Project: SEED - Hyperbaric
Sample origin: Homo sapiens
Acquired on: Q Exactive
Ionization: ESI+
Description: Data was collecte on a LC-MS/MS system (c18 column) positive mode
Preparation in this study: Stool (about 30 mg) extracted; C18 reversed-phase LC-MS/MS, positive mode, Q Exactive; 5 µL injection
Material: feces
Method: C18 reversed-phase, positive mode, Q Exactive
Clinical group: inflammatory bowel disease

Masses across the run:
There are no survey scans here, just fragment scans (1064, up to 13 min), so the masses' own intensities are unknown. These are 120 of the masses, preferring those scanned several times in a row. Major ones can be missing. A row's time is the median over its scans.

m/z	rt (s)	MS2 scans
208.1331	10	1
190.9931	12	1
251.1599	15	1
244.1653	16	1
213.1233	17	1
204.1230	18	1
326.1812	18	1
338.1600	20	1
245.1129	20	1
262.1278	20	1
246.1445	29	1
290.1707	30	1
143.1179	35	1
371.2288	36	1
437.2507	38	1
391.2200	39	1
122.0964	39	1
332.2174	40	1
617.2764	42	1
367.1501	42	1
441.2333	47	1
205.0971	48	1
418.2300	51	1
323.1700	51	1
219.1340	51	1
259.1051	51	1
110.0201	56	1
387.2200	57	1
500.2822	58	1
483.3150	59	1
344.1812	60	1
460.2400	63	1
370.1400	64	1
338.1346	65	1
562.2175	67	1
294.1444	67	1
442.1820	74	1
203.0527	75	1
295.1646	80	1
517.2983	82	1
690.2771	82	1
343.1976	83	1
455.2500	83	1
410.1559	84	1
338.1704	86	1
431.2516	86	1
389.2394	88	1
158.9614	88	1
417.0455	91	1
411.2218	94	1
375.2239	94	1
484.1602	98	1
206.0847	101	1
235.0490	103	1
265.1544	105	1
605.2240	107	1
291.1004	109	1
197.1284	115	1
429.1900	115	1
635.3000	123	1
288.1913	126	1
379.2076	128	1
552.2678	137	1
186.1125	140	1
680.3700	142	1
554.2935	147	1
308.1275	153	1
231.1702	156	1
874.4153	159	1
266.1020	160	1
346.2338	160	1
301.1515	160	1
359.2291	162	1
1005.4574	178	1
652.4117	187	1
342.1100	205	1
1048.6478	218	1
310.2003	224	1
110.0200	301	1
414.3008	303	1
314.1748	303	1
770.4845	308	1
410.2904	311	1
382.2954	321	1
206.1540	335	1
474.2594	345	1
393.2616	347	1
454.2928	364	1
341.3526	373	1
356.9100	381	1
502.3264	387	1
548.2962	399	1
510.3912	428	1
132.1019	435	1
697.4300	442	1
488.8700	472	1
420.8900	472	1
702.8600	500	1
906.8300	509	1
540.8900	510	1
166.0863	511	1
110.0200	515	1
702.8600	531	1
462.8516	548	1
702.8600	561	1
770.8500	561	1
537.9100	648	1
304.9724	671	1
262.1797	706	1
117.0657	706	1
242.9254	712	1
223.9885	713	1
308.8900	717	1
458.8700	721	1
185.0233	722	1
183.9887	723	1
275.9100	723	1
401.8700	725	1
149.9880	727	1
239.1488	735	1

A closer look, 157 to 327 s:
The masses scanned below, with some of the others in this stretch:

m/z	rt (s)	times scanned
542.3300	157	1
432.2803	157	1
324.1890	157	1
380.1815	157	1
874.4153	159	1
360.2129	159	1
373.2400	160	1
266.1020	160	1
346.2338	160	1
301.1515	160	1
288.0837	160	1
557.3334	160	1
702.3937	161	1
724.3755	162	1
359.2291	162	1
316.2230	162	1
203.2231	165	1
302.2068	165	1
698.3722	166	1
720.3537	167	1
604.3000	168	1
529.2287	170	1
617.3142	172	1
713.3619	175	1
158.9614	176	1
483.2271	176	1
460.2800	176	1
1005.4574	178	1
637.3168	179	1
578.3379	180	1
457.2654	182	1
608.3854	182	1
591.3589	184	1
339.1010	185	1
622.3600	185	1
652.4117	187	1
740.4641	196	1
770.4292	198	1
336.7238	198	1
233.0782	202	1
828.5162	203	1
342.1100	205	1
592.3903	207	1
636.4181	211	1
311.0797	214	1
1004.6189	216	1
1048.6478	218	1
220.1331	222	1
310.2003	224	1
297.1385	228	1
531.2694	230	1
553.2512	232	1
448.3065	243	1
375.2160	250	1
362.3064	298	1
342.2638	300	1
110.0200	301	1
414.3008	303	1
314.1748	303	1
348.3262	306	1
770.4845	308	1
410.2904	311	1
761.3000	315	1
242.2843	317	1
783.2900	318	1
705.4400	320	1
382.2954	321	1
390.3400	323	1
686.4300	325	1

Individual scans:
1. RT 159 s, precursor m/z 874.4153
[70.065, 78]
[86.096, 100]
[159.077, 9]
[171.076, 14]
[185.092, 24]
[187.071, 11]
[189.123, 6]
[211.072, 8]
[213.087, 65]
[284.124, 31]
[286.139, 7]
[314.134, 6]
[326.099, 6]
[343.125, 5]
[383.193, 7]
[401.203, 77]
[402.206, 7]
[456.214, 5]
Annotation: Ion C36H60N9O16+, likely [M+H]+ of C36H59N9O16; structure open.
Fragment ions:
  70.065: C4H8N+
  86.096: C5H12N+
  159.077: C6H11N2O3+
  171.076: C7H11N2O3+
  185.092: C8H13N2O3+
  187.071: C7H11N2O4+
  189.123: C8H17N2O3+
  211.072: C9H11N2O4+
  213.087: C9H13N2O4+
  284.124: C12H18N3O5+
  314.134: C13H20N3O6+

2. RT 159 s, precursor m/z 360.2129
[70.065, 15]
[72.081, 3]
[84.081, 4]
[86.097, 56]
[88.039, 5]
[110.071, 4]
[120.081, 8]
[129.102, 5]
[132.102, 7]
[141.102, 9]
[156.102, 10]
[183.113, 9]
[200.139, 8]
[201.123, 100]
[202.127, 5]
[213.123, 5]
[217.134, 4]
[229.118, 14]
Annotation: Ion C16H30N3O6+, likely [M+H]+ of C16H29N3O6; structure open. Likely class: Polypeptides.
Fragment ions:
  70.065: C4H8N+
  84.081: C5H10N+
  86.097: C5H12N+
  88.039: C3H6NO2+
  120.081: C8H10N+
  129.102: C6H13N2O+
  132.102: C6H14NO2+
  141.102: C7H13N2O+
  156.102: C8H14NO2+
  183.113: C9H15N2O2+ (C7H15NO4 lost)
  200.139: C9H18N3O2+ (C7H12O4 lost)
  201.123: C9H17N2O3+ (C7H13NO3 lost)
  213.123: C10H17N2O3+ (C6H13NO3 lost)
  229.118: C10H17N2O4+ (C6H13NO2 lost)
Possible structures for C16H29N3O6 [M+H]+ (probability):
  Asp-Ile-Ile, CCC(C)C(NC(=O)C(NC(=O)C(N)CC(=O)O)C(C)CC)C(=O)O, p=0.11
  Asp-Leu-Ile, CCC(C)C(NC(=O)C(CC(C)C)NC(=O)C(N)CC(=O)O)C(=O)O, p=0.08
  Asp-Leu-Leu, CC(C)CC(NC(=O)C(CC(C)C)NC(=O)C(N)CC(=O)O)C(=O)O, p=0.07
  Asp-Ile-Leu, CCC(C)C(NC(=O)C(N)CC(=O)O)C(=O)NC(CC(C)C)C(=O)O, p=0.07
  something else, p=0.67

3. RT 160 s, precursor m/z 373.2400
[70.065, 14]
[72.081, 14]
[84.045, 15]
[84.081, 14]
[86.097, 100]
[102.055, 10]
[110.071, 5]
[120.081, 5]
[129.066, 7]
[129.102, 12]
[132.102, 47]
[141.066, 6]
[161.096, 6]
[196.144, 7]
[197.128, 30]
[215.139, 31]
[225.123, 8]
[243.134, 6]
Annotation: By mass alone: 141.066 C6H9N2O2+, 132.102 C6H14NO2+, 129.102 C6H13N2O+, 129.066 C5H9N2O2+, 102.055 C4H8NO2+, 86.097 C5H12N+, 84.081 C5H10N+, 84.045 C4H6NO+, 72.081 C4H10N+, 70.065 C4H8N+. Commonly read as 86.097 (leucine or isoleucine immonium), 84.045 (glutamate or glutamine fragment), though other structures fit. No formula scored well. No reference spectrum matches.

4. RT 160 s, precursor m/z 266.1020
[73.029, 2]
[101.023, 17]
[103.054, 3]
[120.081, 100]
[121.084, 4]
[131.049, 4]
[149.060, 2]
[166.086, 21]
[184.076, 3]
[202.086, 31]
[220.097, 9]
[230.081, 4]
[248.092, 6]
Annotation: Likely N-succinyl-phenylalanine, O=C(O)CCC(=O)NC(Cc1ccccc1)C(=O)O (C13H15NO5, [M+H]+). Likely class: Carboxylic acids and derivatives.
Fragment ions:
  101.023: C4H5O3+ (*C(=O)CCC(=O)O)
  120.081: C8H10N+ phenylalanine immonium
  131.049: C9H7O+ (C4H9NO4 lost)
  166.086: C9H12NO2+ (*NC(Cc1ccccc1)C(=O)O)
  202.086: C12H12NO2+ (CH2O2 + H2O lost)
  220.097: C12H14NO3+ (CH2O2 lost)
  248.092: C13H14NO4+ (H2O lost)
Possible structures for C13H15NO5 [M+H]+ (probability):
  N-succinyl-phenylalanine, O=C(O)CCC(=O)NC(Cc1ccccc1)C(=O)O, p=0.74
  something else, p=0.26

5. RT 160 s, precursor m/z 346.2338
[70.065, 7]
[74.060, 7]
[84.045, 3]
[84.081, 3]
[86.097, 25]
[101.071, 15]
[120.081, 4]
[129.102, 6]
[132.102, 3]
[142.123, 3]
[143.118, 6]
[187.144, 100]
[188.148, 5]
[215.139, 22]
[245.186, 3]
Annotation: Ion C16H32N3O5+, likely [M+H]+ of C16H31N3O5; structure open. Likely class: Polypeptides.
Fragment ions:
  70.065: C4H8N+
  74.060: C3H8NO+
  86.097: C5H12N+
  101.071: C4H9N2O+
  129.102: C6H13N2O+
  143.118: C7H15N2O+
  187.144: C9H19N2O2+ (C7H13NO3 lost)
  215.139: C10H19N2O3+ (C6H13NO2 lost)
Possible structures for C16H31N3O5 [M+H]+ (probability):
  Thr-Ile-Ile, CCC(C)C(NC(=O)C(NC(=O)C(N)C(C)O)C(C)CC)C(=O)O, p=0.13
  Thr-Ile-Leu, CCC(C)C(NC(=O)C(N)C(C)O)C(=O)NC(CC(C)C)C(=O)O, p=0.07
  Thr-Leu-Ile, CCC(C)C(NC(=O)C(CC(C)C)NC(=O)C(N)C(C)O)C(=O)O, p=0.05
  something else, p=0.75

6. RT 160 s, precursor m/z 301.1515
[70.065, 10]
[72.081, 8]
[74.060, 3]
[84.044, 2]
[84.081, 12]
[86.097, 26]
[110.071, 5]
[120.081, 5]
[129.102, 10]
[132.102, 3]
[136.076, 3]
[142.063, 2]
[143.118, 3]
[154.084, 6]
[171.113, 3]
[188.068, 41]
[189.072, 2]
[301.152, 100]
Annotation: Ion C15H22N2NaO3+, likely [M+Na]+ of C15H22N2O3; structure open. Likely class: Carboxylic acids and derivatives.
Fragment ions:
  70.065: C4H8N+
  72.081: C4H10N+
  74.060: C3H8NO+
  84.044: C4H6NO+
  84.081: C5H10N+
  86.097: C5H12N+
  120.081: C8H10N+ (C7H12NNaO3 lost)
  129.102: C6H13N2O+ (C9H9NaO2 lost)
  132.102: C6H14NO2+ (C9H8NNaO lost)
  136.076: C8H10NO+ (C7H12NNaO2 lost)
  142.063: C8H9NNa+ (C7H13NO3 lost)
  143.118: C7H15N2O+ (C8H7NaO2 lost)
  154.084: C6H13NNaO2+ (C9H9NO lost)
  171.113: C8H15N2O2+ (C7H7NaO lost)
  188.068: C9H11NNaO2+ (C6H11NO lost)
  301.152: precursor
Possible structures for C15H22N2O3 [M+Na]+ (probability):
  H-Leu-Phe-OH, CC(C)CC(N)C(=O)NC(Cc1ccccc1)C(=O)O, p=0.06
  H-Ile-Phe, CCC(C)C(N)C(=O)NC(Cc1ccccc1)C(=O)O, p=0.05
  Phenylalanylisoleucine, CCC(C)C(NC(=O)C(N)Cc1ccccc1)C(=O)O, p=0.05
  H-Phe-Leu-OH, CC(C)CC(NC(=O)C(N)Cc1ccccc1)C(=O)O, p=0.03
  something else, p=0.81

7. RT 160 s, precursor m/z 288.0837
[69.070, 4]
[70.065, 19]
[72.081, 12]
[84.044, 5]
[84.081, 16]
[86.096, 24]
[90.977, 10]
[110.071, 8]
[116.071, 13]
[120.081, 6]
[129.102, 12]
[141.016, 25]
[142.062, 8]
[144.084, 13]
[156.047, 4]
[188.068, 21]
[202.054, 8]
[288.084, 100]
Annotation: Elutes with scan 4, and together they fit one molecule, C13H15NO5, as [M+H]+ there and [M+Na]+ here. [M+Na]+ of C13H15NO5; best candidate, uncertain: N-succinyl-phenylalanine, O=C(O)CCC(=O)NC(Cc1ccccc1)C(=O)O. Likely class: Carboxylic acids and derivatives. Another ion of the same compound would help confirm this.
Fragment ions:
  69.070: C5H9+
  70.065: C4H8N+
  72.081: C4H10N+
  84.044: C4H6NO+
  84.081: C5H10N+
  86.096: C5H12N+
  116.071: C5H10NO2+ (C8H5NaO3 lost)
  120.081: C8H10N+ (C5H5NaO5 lost)
  141.016: C4H6NaO4+ (C9H9NO lost)
  142.062: C8H9NNa+ (C5H6O5 lost)
  188.068: C9H11NNaO2+ (C4H4O3 lost)
  288.084: precursor

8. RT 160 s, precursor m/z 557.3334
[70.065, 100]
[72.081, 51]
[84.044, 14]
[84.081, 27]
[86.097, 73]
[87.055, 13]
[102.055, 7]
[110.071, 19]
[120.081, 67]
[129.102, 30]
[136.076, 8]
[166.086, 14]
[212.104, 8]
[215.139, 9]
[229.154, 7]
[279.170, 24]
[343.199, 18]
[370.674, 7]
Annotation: Appears at about the same time as scan 6, and the two masses fit one molecule, C15H22N2O3, as [M+Na]+ there and [2M+H]+ here. That would make the ion C30H45N4O6+.
Fragment ions:
  70.065: C4H8N+
  72.081: C4H10N+
  84.044: C4H6NO+
  84.081: C5H10N+
  86.097: C5H12N+
  87.055: C3H7N2O+
  102.055: C4H8NO2+
  110.071: C5H8N3+
  120.081: C8H10N+
  129.102: C6H13N2O+
  136.076: C8H10NO+
  166.086: C9H12NO2+
  215.139: C10H19N2O3+
  229.154: C11H21N2O3+
  279.170: C15H23N2O3+

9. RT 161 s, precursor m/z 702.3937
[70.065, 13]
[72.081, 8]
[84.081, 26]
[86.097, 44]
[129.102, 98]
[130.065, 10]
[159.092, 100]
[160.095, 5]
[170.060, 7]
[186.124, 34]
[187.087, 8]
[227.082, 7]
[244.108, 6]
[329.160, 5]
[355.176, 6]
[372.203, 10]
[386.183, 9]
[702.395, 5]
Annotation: By mass alone: 159.092 C10H11N2+, 130.065 C9H8N+, 129.102 C6H13N2O+, 86.097 C5H12N+, 84.081 C5H10N+, 72.081 C4H10N+, 70.065 C4H8N+. Commonly read as 159.092 (tryptophan immonium), 86.097 (leucine or isoleucine immonium), 84.081 (lysine or pipecolate immonium), though other structures fit. No formula scored well. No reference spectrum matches.

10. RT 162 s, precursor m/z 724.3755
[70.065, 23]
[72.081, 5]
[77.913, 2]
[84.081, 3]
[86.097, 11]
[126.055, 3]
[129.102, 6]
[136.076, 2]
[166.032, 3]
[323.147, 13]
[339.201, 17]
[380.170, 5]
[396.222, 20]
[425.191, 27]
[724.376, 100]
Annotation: By mass alone: 136.076 C8H10NO+, 129.102 C6H13N2O+, 126.055 C6H8NO2+, 86.097 C5H12N+, 84.081 C5H10N+, 72.081 C4H10N+, 70.065 C4H8N+. Commonly read as 86.097 (leucine or isoleucine immonium), 70.065 (proline immonium), though other structures fit. No formula scored well. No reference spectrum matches.

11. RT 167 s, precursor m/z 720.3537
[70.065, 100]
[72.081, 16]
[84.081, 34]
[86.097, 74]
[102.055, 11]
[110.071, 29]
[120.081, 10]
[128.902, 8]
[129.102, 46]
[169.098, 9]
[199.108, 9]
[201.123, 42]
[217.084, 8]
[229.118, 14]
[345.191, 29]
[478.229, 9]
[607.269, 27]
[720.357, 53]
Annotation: Ion C31H51N7NaO11+, likely [M+Na]+ of C31H51N7O11; structure open. Likely class: Polypeptides. Another ion of the same compound would help confirm this.
Fragment ions:
  70.065: C4H8N+
  72.081: C4H10N+
  84.081: C5H10N+
  86.097: C5H12N+
  102.055: C4H8NO2+
  110.071: C5H8N3+
  120.081: C8H10N+
  129.102: C6H13N2O+
  169.098: C8H13N2O2+
  201.123: C9H17N2O3+
  607.269: C25H40N6NaO10+ (C6H11NO lost)
  720.357: precursor

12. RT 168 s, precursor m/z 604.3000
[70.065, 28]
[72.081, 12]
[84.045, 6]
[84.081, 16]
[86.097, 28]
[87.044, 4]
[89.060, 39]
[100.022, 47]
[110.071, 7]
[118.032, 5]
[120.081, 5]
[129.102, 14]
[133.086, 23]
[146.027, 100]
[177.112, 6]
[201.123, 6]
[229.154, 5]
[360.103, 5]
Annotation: By mass alone: 133.086 C6H13O3+, 129.102 C6H13N2O+, 110.071 C5H8N3+, 89.060 C4H9O2+, 86.097 C5H12N+, 84.081 C5H10N+, 84.045 C4H6NO+, 72.081 C4H10N+, 70.065 C4H8N+. Commonly read as 133.086 (polyethylene glycol unit), 89.060 (polyethylene glycol unit), 86.097 (leucine or isoleucine immonium), though other structures fit. No formula scored well. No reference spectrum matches.

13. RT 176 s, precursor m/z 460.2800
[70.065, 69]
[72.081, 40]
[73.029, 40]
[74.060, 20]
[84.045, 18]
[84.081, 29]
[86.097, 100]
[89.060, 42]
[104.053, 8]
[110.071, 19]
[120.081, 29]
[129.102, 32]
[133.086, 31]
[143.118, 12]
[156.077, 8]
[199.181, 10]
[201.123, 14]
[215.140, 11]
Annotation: Tentative composition C23H43NO6P+. This spectrum alone may not be enough to confirm it.
Fragment ions:
  70.065: C4H8N+
  72.081: C4H10N+
  73.029: C3H5O2+
  74.060: C3H8NO+
  84.045: C4H6NO+
  84.081: C5H10N+
  86.097: C5H12N+
  120.081: C8H10N+

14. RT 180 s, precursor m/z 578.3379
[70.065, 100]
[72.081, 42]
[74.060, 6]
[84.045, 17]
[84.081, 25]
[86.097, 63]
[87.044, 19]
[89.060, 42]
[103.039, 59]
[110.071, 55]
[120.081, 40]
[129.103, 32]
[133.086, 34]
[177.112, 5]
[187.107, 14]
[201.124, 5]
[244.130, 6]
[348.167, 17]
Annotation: By mass alone: 133.086 C6H13O3+, 129.103 C6H13N2O+, 120.081 C8H10N+, 110.071 C5H8N3+, 103.039 C4H7O3+, 89.060 C4H9O2+, 87.044 C4H7O2+, 86.097 C5H12N+, 84.081 C5H10N+, 84.045 C4H6NO+, 74.060 C3H8NO+, 72.081 C4H10N+, 70.065 C4H8N+. Commonly read as 133.086 (polyethylene glycol unit), 120.081 (phenylalanine immonium), 110.071 (histidine immonium), though other structures fit. No formula scored well. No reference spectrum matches.

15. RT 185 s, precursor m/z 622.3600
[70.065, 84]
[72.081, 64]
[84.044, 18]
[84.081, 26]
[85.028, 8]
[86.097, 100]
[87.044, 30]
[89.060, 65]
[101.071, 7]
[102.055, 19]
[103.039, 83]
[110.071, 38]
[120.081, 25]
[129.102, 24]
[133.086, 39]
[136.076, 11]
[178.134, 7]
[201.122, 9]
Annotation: By mass alone: 136.076 C8H10NO+, 133.086 C6H13O3+, 129.102 C6H13N2O+, 120.081 C8H10N+, 110.071 C5H8N3+, 103.039 C4H7O3+, 102.055 C4H8NO2+, 101.071 C4H9N2O+, 89.060 C4H9O2+, 87.044 C4H7O2+, 86.097 C5H12N+, 85.028 C4H5O2+, 84.081 C5H10N+, 84.044 C4H6NO+, 72.081 C4H10N+, 70.065 C4H8N+. Commonly read as 133.086 (polyethylene glycol unit), 120.081 (phenylalanine immonium), 110.071 (histidine immonium), though other structures fit. No formula scored well. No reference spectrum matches.

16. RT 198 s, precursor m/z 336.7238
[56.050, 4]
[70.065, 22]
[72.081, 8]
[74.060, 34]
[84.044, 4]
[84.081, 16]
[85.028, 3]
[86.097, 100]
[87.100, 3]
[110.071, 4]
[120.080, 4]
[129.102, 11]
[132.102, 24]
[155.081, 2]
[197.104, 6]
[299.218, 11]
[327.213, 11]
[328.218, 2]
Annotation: By mass alone: 132.102 C6H14NO2+, 129.102 C6H13N2O+, 86.097 C5H12N+, 84.081 C5H10N+, 74.060 C3H8NO+, 72.081 C4H10N+, 70.065 C4H8N+. Commonly read as 86.097 (leucine or isoleucine immonium), 84.081 (lysine or pipecolate immonium), 70.065 (proline immonium), though other structures fit. No formula scored well. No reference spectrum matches.

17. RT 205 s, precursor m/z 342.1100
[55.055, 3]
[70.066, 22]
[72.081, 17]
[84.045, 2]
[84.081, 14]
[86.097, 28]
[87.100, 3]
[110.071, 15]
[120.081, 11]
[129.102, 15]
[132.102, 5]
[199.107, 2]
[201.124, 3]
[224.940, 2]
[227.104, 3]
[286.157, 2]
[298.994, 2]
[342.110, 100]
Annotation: Ion formula C20H17NNaO3+; adduct and structure open. Another ion of the same compound would help confirm this.
Fragment ions:
  55.055: C4H7+
  70.066: C4H8N+
  72.081: C4H10N+
  84.045: C4H6NO+
  84.081: C5H10N+
  120.081: C8H10N+
  342.110: precursor

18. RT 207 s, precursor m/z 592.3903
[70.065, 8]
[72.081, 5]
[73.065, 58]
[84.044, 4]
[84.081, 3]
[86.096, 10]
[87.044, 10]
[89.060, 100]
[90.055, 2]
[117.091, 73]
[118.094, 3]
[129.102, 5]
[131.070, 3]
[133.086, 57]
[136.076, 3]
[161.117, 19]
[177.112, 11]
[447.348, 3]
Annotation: [M+NH4]+ of C26H54O13; best candidate, uncertain: CCOCCOCCOCCOCCOCCOCCOCCOCCOCCOCCOCCOCCO. Likely class: Organooxygen compounds.
Fragment ions:
  73.065: C4H9O+
  87.044: C4H7O2+
  89.060: C4H9O2+
  117.091: C6H13O2+
  133.086: C6H13O3+
  161.117: C8H17O3+
  177.112: C8H17O4+
Possible structures for C26H54O13 [M+NH4]+ (probability):
  CCOCCOCCOCCOCCOCCOCCOCCOCCOCCOCCOCCOCCO, p=0.62
  something else, p=0.38

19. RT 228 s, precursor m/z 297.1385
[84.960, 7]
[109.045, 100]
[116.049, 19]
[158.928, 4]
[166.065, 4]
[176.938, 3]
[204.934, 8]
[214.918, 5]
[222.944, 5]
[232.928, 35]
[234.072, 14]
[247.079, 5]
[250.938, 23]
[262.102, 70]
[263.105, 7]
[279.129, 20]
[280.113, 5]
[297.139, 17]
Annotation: [M+H]+ of C18H17FN2O; best candidate, uncertain: Didesmethyl-citalopram, N#Cc1ccc2c(c1)COC2(CCCN)c1ccc(F)cc1. Likely class: Benzene and substituted derivatives.
Fragment ions:
  109.045: C7H6F+ (C11H12N2O lost)
  116.049: C8H6N+ (C10H12FNO lost)
  166.065: C12H8N+ (C6H10FNO lost)
  234.072: C16H9FN+
  262.102: C18H13FN+ (H2O + NH3 lost)
  279.129: C18H16FN2+ (H2O lost)
  280.113: C18H15FNO+ (NH3 lost)
  297.139: precursor
Possible structures for C18H17FN2O [M+H]+ (probability):
  Didesmethyl-citalopram, N#Cc1ccc2c(c1)COC2(CCCN)c1ccc(F)cc1, p=0.66
  [C-]#[N+]c1ccc2c(c1)COC2(CCCN)c1ccc(F)cc1, p=0.12
  something else, p=0.22

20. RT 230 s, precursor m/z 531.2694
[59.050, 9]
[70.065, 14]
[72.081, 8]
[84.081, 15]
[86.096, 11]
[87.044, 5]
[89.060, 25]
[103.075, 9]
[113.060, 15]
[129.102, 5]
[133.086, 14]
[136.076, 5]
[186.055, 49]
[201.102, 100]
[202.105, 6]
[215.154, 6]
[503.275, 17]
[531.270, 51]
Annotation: Tentative composition C23H44N2NaO8S+. Another ion of the same compound would help confirm this.
Fragment ions:
  59.050: C3H7O+
  70.065: C4H8N+
  72.081: C4H10N+
  84.081: C5H10N+
  86.096: C5H12N+
  87.044: C4H7O2+
  89.060: C4H9O2+
  103.075: C5H11O2+
  113.060: C6H9O2+
  129.102: C6H13N2O+
  133.086: C6H13O3+
  136.076: C8H10NO+
  215.154: C14H19N2+
  503.275: C22H44N2NaO7S+ (CO lost)
  531.270: precursor

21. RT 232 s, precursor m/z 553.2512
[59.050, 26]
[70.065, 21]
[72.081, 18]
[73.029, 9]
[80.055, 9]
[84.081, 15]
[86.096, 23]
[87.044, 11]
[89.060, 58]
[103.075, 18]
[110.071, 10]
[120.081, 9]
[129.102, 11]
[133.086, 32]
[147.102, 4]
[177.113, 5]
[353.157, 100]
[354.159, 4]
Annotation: By mass alone: 133.086 C6H13O3+, 129.102 C6H13N2O+, 120.081 C8H10N+, 110.071 C5H8N3+, 103.075 C5H11O2+, 89.060 C4H9O2+, 87.044 C4H7O2+, 86.096 C5H12N+, 84.081 C5H10N+, 73.029 C3H5O2+, 72.081 C4H10N+, 70.065 C4H8N+, 59.050 C3H7O+. Commonly read as 133.086 (polyethylene glycol unit), 89.060 (polyethylene glycol unit), 86.096 (leucine or isoleucine immonium), though other structures fit. No formula scored well. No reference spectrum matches.

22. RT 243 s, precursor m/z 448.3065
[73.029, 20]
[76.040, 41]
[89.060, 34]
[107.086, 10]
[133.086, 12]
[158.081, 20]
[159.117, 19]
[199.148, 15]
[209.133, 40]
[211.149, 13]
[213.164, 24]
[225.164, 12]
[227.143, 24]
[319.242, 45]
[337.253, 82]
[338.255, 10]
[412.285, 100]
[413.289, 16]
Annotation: [M+H-H2O]+ of C26H43NO6; probably glycocholic acid, CC(CCC(=O)NCC(=O)O)C1CCC2C3C(O)CC4CC(O)CCC4(C)C3CC(O)C12C or a near isomer. Likely class: Steroids and steroid derivatives.
Fragment ions:
  73.029: C3H5O2+
  76.040: C2H6NO2+
  107.086: C8H11+
  158.081: C7H12NO3+
  159.117: C12H15+
  199.148: C15H19+
  209.133: C16H17+
  211.149: C16H19+
  213.164: C16H21+
  225.164: C17H21+
  227.143: C16H19O+
  319.242: C24H31+
  337.253: C24H33O+
  412.285: C26H38NO3+ (2 H2O lost)
Possible structures for C26H43NO6 [M+H-H2O]+ (probability):
  glycocholic acid, CC(CCC(=O)NCC(=O)O)C1CCC2C3C(O)CC4CC(O)CCC4(C)C3CC(O)C12C, p=0.30
  CC(CCC(=O)NCC(=O)O)C1CCC2C3(O)CCC4CC(O)CCC4(C)C3CC(O)C12C, p=0.04
  glycohyocholic acid, CC(CCC(=O)NCC(=O)O)C1CCC2C3C(O)C(O)C4CC(O)CCC4(C)C3CCC12C, p=0.04
  something else, p=0.62

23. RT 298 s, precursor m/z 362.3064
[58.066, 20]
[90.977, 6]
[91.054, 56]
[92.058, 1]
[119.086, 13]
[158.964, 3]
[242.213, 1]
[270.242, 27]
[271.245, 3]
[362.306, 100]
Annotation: [M]+ of C23H40NO2; a weak lead is C[N+](C)(CCCCCCCCCCCCCC(=O)O)Cc1ccccc1 or something close to it.
Fragment ions:
  58.066: C3H8N+
  91.054: C7H7+
  119.086: C9H11+
  270.242: C16H32NO2+ (C7H8 lost)
  362.306: precursor

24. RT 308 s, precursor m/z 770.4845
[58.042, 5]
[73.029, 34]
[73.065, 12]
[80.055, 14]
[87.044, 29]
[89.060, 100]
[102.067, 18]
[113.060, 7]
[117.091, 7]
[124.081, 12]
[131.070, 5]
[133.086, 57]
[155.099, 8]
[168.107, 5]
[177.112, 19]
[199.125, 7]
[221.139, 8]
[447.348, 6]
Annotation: By mass alone: 133.086 C6H13O3+, 113.060 C6H9O2+, 89.060 C4H9O2+, 87.044 C4H7O2+, 73.065 C4H9O+, 73.029 C3H5O2+. Commonly read as 133.086 (polyethylene glycol unit), 89.060 (polyethylene glycol unit), though other structures fit. No formula scored well. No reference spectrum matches.

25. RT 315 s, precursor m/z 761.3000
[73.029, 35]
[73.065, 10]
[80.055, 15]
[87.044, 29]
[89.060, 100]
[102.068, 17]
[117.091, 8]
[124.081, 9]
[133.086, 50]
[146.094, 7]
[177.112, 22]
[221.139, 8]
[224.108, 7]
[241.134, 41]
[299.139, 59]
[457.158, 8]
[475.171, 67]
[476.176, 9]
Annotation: By mass alone: 133.086 C6H13O3+, 117.091 C6H13O2+, 89.060 C4H9O2+, 87.044 C4H7O2+, 73.065 C4H9O+, 73.029 C3H5O2+. Commonly read as 133.086 (polyethylene glycol unit), 89.060 (polyethylene glycol unit), though other structures fit. No formula scored well. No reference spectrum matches.

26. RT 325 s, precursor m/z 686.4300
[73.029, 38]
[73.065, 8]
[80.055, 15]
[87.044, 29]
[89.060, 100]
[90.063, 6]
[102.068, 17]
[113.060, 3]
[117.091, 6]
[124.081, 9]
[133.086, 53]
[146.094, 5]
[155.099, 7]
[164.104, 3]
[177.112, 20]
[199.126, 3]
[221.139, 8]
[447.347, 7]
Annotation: By mass alone: 133.086 C6H13O3+, 117.091 C6H13O2+, 89.060 C4H9O2+, 87.044 C4H7O2+, 73.065 C4H9O+, 73.029 C3H5O2+. Commonly read as 133.086 (polyethylene glycol unit), 89.060 (polyethylene glycol unit), though other structures fit. No formula scored well. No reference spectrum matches.

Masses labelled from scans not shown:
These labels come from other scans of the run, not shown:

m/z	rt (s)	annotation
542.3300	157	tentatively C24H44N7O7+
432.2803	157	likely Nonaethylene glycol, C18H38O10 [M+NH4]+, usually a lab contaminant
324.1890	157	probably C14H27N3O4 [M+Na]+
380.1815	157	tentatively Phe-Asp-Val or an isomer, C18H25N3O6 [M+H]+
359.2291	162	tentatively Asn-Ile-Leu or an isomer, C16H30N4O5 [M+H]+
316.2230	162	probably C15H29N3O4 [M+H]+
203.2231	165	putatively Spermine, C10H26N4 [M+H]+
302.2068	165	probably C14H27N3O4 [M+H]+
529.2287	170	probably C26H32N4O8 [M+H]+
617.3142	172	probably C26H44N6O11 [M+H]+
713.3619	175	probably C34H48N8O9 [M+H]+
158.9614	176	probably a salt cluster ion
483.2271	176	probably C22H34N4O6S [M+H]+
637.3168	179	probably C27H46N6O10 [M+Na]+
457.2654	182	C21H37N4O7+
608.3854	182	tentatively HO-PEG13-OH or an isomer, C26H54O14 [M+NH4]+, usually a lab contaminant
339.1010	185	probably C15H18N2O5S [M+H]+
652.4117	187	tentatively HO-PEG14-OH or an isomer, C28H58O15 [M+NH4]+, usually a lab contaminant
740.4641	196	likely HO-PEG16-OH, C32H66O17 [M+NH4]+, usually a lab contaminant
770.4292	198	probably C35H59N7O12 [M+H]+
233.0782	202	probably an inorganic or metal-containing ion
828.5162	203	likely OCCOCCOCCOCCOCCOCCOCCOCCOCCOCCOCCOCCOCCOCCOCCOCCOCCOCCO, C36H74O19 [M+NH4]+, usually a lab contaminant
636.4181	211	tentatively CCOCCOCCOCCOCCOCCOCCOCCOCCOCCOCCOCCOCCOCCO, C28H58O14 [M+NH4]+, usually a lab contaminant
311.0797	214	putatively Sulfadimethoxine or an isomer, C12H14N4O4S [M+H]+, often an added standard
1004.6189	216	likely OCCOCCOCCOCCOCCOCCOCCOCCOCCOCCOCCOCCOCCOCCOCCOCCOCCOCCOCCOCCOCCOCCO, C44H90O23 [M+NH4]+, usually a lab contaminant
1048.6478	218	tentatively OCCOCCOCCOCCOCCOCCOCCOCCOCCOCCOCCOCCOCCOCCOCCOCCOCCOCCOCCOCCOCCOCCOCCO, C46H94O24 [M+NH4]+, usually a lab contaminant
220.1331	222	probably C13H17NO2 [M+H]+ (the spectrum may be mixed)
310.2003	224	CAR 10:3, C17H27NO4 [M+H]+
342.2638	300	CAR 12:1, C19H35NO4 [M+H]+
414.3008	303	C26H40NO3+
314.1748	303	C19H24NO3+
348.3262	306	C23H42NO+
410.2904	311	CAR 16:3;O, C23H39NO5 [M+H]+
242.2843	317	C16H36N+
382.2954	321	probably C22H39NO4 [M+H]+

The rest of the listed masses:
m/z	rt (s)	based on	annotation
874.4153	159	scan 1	probably C36H59N9O16 [M+H]+
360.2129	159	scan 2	probably C16H29N3O6 [M+H]+
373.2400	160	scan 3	no label
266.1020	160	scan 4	likely N-succinyl-phenylalanine, C13H15NO5 [M+H]+
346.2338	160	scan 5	probably C16H31N3O5 [M+H]+
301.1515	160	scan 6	probably C15H22N2O3 [M+Na]+
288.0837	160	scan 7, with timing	probably [M+Na]+ of the molecule that gives 266.1020 (likely N-succinyl-phenylalanine)
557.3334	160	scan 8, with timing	probably [2M+H]+ of the molecule that gives 301.1515 (C15H22N2O3)
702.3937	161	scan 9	no label
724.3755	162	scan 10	no label
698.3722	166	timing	probably [M+H]+ of the molecule that gives 720.3537 (C31H51N7O11)
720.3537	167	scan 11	probably C31H51N7O11 [M+Na]+
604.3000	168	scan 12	no label
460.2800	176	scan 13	tentatively C23H43NO6P+
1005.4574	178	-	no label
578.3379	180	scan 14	no label
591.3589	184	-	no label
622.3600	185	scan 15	no label
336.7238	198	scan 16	no label
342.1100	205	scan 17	probably C20H17NNaO3+
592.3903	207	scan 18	tentatively CCOCCOCCOCCOCCOCCOCCOCCOCCOCCOCCOCCOCCO, C26H54O13 [M+NH4]+, usually a lab contaminant
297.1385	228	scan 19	tentatively Didesmethyl-citalopram, C18H17FN2O [M+H]+
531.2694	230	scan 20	tentatively C23H44N2NaO8S+
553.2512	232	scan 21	no label
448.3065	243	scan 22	likely glycocholic acid or an isomer, C26H43NO6 [M+H-H2O]+
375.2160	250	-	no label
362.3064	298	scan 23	tentatively C[N+](C)(CCCCCCCCCCCCCC(=O)O)Cc1ccccc1 or an isomer, C23H40NO2 [M]+
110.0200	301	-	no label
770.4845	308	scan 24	no label
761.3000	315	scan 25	no label
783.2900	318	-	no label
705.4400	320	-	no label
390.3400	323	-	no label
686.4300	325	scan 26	no label

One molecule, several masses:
- At 160 s, 2 masses probably come from one molecule, likely N-succinyl-phenylalanine (C13H15NO5): 266.1020 [M+H]+ and 288.0837 [M+Na]+.
- At 160 s, 2 masses probably come from one molecule, C15H22N2O3: 301.1515 [M+Na]+ and 557.3334 [2M+H]+.
- At 167 s, 2 masses probably come from one molecule, C31H51N7O11: 720.3537 [M+Na]+ and 698.3722 [M+H]+.